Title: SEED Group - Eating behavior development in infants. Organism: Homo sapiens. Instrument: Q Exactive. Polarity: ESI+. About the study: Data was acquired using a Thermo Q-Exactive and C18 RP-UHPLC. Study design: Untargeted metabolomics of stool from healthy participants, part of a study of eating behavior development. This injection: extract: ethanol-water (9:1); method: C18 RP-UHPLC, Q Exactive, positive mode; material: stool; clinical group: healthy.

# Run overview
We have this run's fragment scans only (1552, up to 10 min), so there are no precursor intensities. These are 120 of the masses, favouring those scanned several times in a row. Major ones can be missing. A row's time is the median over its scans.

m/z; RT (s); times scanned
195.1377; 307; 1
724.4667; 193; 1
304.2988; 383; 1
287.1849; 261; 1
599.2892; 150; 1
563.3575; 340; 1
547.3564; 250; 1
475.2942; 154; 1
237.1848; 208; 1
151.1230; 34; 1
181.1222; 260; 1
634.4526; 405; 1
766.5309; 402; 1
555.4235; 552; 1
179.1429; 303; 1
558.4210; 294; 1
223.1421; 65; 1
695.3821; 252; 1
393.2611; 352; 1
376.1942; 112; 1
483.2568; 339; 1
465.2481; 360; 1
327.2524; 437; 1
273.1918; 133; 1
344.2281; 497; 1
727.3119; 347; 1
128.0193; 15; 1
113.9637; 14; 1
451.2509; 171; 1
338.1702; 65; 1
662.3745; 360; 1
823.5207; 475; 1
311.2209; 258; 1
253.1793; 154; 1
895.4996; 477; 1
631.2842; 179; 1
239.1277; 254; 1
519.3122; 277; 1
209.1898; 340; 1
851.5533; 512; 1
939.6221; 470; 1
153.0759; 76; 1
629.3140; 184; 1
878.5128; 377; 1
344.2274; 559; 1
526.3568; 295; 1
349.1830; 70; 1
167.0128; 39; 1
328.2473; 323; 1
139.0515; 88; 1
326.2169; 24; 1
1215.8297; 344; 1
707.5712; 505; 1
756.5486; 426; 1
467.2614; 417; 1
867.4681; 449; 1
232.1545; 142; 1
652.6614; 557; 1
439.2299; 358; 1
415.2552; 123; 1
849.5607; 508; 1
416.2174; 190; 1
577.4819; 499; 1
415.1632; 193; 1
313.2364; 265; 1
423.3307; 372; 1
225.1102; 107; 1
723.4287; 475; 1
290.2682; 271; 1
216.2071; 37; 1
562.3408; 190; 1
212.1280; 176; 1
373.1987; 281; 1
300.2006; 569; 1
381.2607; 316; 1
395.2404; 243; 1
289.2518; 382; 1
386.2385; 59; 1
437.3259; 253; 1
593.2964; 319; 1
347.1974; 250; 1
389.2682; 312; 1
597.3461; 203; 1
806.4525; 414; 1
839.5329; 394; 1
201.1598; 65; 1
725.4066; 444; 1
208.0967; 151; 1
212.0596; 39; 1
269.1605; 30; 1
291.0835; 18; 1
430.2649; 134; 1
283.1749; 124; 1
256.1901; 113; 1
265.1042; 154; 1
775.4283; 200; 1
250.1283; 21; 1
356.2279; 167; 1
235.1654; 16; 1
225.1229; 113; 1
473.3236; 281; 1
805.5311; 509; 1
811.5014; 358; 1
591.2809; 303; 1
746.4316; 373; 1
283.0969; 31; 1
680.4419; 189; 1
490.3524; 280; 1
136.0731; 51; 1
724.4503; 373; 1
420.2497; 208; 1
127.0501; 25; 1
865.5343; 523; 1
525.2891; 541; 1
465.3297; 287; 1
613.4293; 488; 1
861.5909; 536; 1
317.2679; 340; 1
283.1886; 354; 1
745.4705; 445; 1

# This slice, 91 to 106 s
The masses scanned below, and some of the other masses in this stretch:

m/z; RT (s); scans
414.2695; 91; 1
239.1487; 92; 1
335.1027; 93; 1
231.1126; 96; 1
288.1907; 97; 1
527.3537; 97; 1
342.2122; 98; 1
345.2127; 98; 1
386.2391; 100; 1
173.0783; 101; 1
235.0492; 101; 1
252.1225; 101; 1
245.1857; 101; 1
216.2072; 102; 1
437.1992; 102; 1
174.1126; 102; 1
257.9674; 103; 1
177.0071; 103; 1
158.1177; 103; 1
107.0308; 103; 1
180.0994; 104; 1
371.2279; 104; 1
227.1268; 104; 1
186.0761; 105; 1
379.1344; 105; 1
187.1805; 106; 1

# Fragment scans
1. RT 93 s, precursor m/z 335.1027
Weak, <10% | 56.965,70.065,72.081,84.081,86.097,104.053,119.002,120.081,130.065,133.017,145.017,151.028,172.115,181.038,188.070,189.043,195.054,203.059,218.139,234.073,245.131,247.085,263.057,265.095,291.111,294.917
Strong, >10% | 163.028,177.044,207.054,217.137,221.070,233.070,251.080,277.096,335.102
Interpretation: Reads as metal adduct ion. (p = 0.61)

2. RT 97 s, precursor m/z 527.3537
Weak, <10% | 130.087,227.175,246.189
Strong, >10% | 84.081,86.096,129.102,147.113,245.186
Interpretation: Low-mass fragments fit 130.087 C6H12NO2+, 86.096 C5H12N+, 84.081 C5H10N+. Commonly read as 86.096 (leucine or isoleucine immonium), 84.081 (lysine or pipecolate immonium), though other structures fit. Tentative formulas, best first: C24H51N2O10+ 0.16. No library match.

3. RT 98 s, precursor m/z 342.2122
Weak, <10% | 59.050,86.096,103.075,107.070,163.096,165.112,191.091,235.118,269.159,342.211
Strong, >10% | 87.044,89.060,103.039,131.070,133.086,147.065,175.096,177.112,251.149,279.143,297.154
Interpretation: Tentatively CCOC(=O)COCCOCCOCCOCCOCCO or a related isomer (C14H28O8, [M+NH4]+). (p = 0.51).
Annotated peaks: m/z 342.211 C14H32NO8+ precursor; m/z 297.154 C12H25O8+; m/z 279.143 C12H23O7+; m/z 269.159 C11H25O7+; m/z 251.149 C11H23O6+; m/z 177.112 C8H17O4+; m/z 175.096 C8H15O4+; m/z 163.096 C7H15O4+; m/z 147.065 C6H11O4+; m/z 131.070 C6H11O3+; m/z 103.075 C5H11O2+; m/z 103.039 C4H7O3+; m/z 89.060 C4H9O2+; m/z 87.044 C4H7O2+; m/z 59.050 C3H7O+
Candidates for C14H28O8 [M+NH4]+, with the chance of each: CCOC(=O)COCCOCCOCCOCCOCCO 0.42; none of these 0.58

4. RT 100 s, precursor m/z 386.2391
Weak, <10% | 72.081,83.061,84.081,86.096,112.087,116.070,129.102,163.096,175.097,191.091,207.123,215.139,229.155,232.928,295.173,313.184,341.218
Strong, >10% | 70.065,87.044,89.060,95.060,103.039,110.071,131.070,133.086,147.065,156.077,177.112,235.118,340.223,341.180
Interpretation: Likely formula C16H32O9 ([M+NH4]+, ion C16H36NO9+). This scan alone may not settle the call. (p = 0.81).
Annotated peaks: m/z 341.180 C14H29O9+; m/z 313.184 C13H29O8+; m/z 207.123 C9H19O5+; m/z 191.091 C8H15O5+; m/z 177.112 C8H17O4+; m/z 175.097 C8H15O4+; m/z 163.096 C7H15O4+; m/z 147.065 C6H11O4+; m/z 131.070 C6H11O3+; m/z 103.039 C4H7O3+; m/z 89.060 C4H9O2+; m/z 87.044 C4H7O2+

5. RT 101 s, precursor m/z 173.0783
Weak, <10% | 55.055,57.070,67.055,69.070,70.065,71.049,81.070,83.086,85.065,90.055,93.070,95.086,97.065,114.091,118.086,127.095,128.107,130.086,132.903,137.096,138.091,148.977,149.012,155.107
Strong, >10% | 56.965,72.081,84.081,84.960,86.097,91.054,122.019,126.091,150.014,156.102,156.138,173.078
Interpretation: Low-mass fragments fit 70.065 C4H8N+, 57.070 C4H9+. No confident formula. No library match.

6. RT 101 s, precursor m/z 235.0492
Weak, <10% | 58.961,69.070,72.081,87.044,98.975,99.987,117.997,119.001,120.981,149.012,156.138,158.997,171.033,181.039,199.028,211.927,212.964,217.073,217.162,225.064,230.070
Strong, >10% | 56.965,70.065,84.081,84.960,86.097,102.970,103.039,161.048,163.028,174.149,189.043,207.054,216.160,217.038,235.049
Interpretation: Likely calcium adduct ion: CaC7H15O6+. (p = 0.77)

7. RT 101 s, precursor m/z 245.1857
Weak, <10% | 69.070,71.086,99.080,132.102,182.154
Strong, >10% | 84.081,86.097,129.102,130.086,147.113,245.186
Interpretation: Tentatively Leucylleucine, CC(C)CC(N)C(=O)NC(CC(C)C)C(=O)O or a related isomer (C12H24N2O3, [M+H]+). (p = 0.68). Likely class: Carboxylic acids and derivatives.
Annotated peaks: m/z 245.186 C12H25N2O3+ precursor; m/z 182.154 C11H20NO+; m/z 147.113 C6H15N2O2+; m/z 132.102 C6H14NO2+; m/z 130.086 C6H12NO2+; m/z 129.102 C6H13N2O+; m/z 99.080 C6H11O+; m/z 86.097 C5H12N+; m/z 84.081 C5H10N+; m/z 71.086 C5H11+
Candidates for C12H24N2O3 [M+H]+, with the chance of each: Leucylleucine, CC(C)CC(N)C(=O)NC(CC(C)C)C(=O)O 0.12; Isoleucylisoleucine, CCC(C)C(N)C(=O)NC(C(=O)O)C(C)CC 0.06; H-Leu-Ile-OH, CCC(C)C(NC(=O)C(N)CC(C)C)C(=O)O 0.06; H-Ile-Leu-OH, CCC(C)C(N)C(=O)NC(CC(C)C)C(=O)O 0.03; none of these 0.73

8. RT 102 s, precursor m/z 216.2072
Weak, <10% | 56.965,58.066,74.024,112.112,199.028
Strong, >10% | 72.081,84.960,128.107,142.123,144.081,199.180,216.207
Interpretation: Likely formula C11H25N3O ([M+H]+, ion C11H26N3O+).

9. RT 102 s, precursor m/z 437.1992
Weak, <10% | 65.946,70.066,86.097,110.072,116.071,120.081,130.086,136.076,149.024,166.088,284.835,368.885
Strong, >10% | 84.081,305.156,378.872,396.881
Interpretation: Precursor loses C5H8O4 to 305.156. Low-mass fragments fit 120.081 C8H10N+, 116.071 C5H10NO2+, 86.097 C5H12N+, 84.081 C5H10N+, 70.066 C4H8N+. Commonly read as 84.081 (lysine or pipecolate immonium), though other structures fit. No confident formula. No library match.

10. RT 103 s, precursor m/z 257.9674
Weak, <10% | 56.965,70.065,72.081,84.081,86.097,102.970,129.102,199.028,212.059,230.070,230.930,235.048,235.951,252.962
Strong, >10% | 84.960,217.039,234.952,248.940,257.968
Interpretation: Reads as inorganic or metal-containing ion. (p = 0.80)

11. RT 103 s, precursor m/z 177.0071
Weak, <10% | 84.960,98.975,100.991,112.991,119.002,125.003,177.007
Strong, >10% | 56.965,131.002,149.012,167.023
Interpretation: Likely calcium adduct ion: CaC4H9O5+. (p = 0.97)

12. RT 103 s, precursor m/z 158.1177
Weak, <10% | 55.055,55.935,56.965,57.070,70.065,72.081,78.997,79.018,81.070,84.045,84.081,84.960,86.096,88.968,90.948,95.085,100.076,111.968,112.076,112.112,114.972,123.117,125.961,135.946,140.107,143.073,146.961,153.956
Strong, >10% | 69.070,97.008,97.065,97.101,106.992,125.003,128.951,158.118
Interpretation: The ion is C8H16NO2+. This scan alone may not settle the call.

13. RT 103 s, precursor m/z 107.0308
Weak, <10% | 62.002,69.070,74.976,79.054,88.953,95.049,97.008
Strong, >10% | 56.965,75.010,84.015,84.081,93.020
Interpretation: No confident formula. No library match.

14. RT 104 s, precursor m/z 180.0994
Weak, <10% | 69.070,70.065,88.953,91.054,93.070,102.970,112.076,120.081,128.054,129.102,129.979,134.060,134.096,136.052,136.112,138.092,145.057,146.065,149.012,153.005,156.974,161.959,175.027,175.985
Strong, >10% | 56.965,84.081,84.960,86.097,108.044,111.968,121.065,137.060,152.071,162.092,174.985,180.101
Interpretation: Low-mass fragments fit 86.097 C5H12N+, 84.081 C5H10N+, 70.065 C4H8N+, 69.070 C5H9+. No confident formula. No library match.

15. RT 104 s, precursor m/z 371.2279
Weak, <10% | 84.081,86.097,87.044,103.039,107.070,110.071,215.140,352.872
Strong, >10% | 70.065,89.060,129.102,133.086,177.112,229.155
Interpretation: Low-mass fragments fit 89.060 C4H9O2+, 87.044 C4H7O2+, 86.097 C5H12N+, 84.081 C5H10N+, 70.065 C4H8N+. Commonly read as 89.060 (polyethylene glycol unit), 70.065 (proline immonium), though other structures fit. Tentative formulas, best first: C17H31N4O5+ 0.30. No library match.

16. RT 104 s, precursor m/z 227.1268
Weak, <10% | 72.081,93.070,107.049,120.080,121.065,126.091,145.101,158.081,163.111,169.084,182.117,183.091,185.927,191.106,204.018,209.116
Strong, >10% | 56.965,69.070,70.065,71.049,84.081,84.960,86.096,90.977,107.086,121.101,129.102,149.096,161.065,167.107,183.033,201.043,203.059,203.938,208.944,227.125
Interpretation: Precursor loses H2O to 209.116, 2 H2O to 191.106, C2H4O2 to 167.107, CH2O2 + H2O to 163.111. Low-mass fragments fit 149.096 C10H13O+, 121.065 C8H9O+, 120.080 C8H10N+, 107.086 C8H11+, 93.070 C7H9+, 86.096 C5H12N+, 84.081 C5H10N+, 72.081 C4H10N+, 71.049 C4H7O+, 70.065 C4H8N+, 69.070 C5H9+. Commonly read as 86.096 (leucine or isoleucine immonium), 84.081 (lysine or pipecolate immonium), 70.065 (proline immonium), though other structures fit. No confident formula. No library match.

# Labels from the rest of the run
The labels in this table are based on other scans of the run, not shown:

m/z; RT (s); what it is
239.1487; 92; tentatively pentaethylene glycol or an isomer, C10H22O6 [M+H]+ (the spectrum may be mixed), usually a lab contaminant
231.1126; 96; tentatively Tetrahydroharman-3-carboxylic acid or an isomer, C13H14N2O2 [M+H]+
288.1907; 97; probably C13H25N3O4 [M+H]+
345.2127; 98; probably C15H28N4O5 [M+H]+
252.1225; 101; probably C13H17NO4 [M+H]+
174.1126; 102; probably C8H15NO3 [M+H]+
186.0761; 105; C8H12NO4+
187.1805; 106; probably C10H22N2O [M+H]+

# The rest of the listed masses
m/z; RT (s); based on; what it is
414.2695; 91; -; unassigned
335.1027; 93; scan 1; probably a metal adduct ion
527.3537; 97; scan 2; unassigned
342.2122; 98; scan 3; tentatively CCOC(=O)COCCOCCOCCOCCOCCO or an isomer, C14H28O8 [M+NH4]+, usually a lab contaminant
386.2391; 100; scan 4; probably C16H32O9 [M+NH4]+
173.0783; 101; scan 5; unassigned
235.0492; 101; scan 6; probably a calcium adduct ion
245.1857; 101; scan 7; tentatively Leucylleucine or an isomer, C12H24N2O3 [M+H]+
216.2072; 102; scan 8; probably C11H25N3O [M+H]+
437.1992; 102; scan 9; unassigned
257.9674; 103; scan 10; probably an inorganic or metal-containing ion
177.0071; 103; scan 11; probably a calcium adduct ion
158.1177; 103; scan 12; probably C8H16NO2+
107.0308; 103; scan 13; unassigned
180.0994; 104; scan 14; unassigned
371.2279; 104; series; probably a PEG-type polymer or detergent, in a series 44.026 Da apart in neutral mass
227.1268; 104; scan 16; unassigned
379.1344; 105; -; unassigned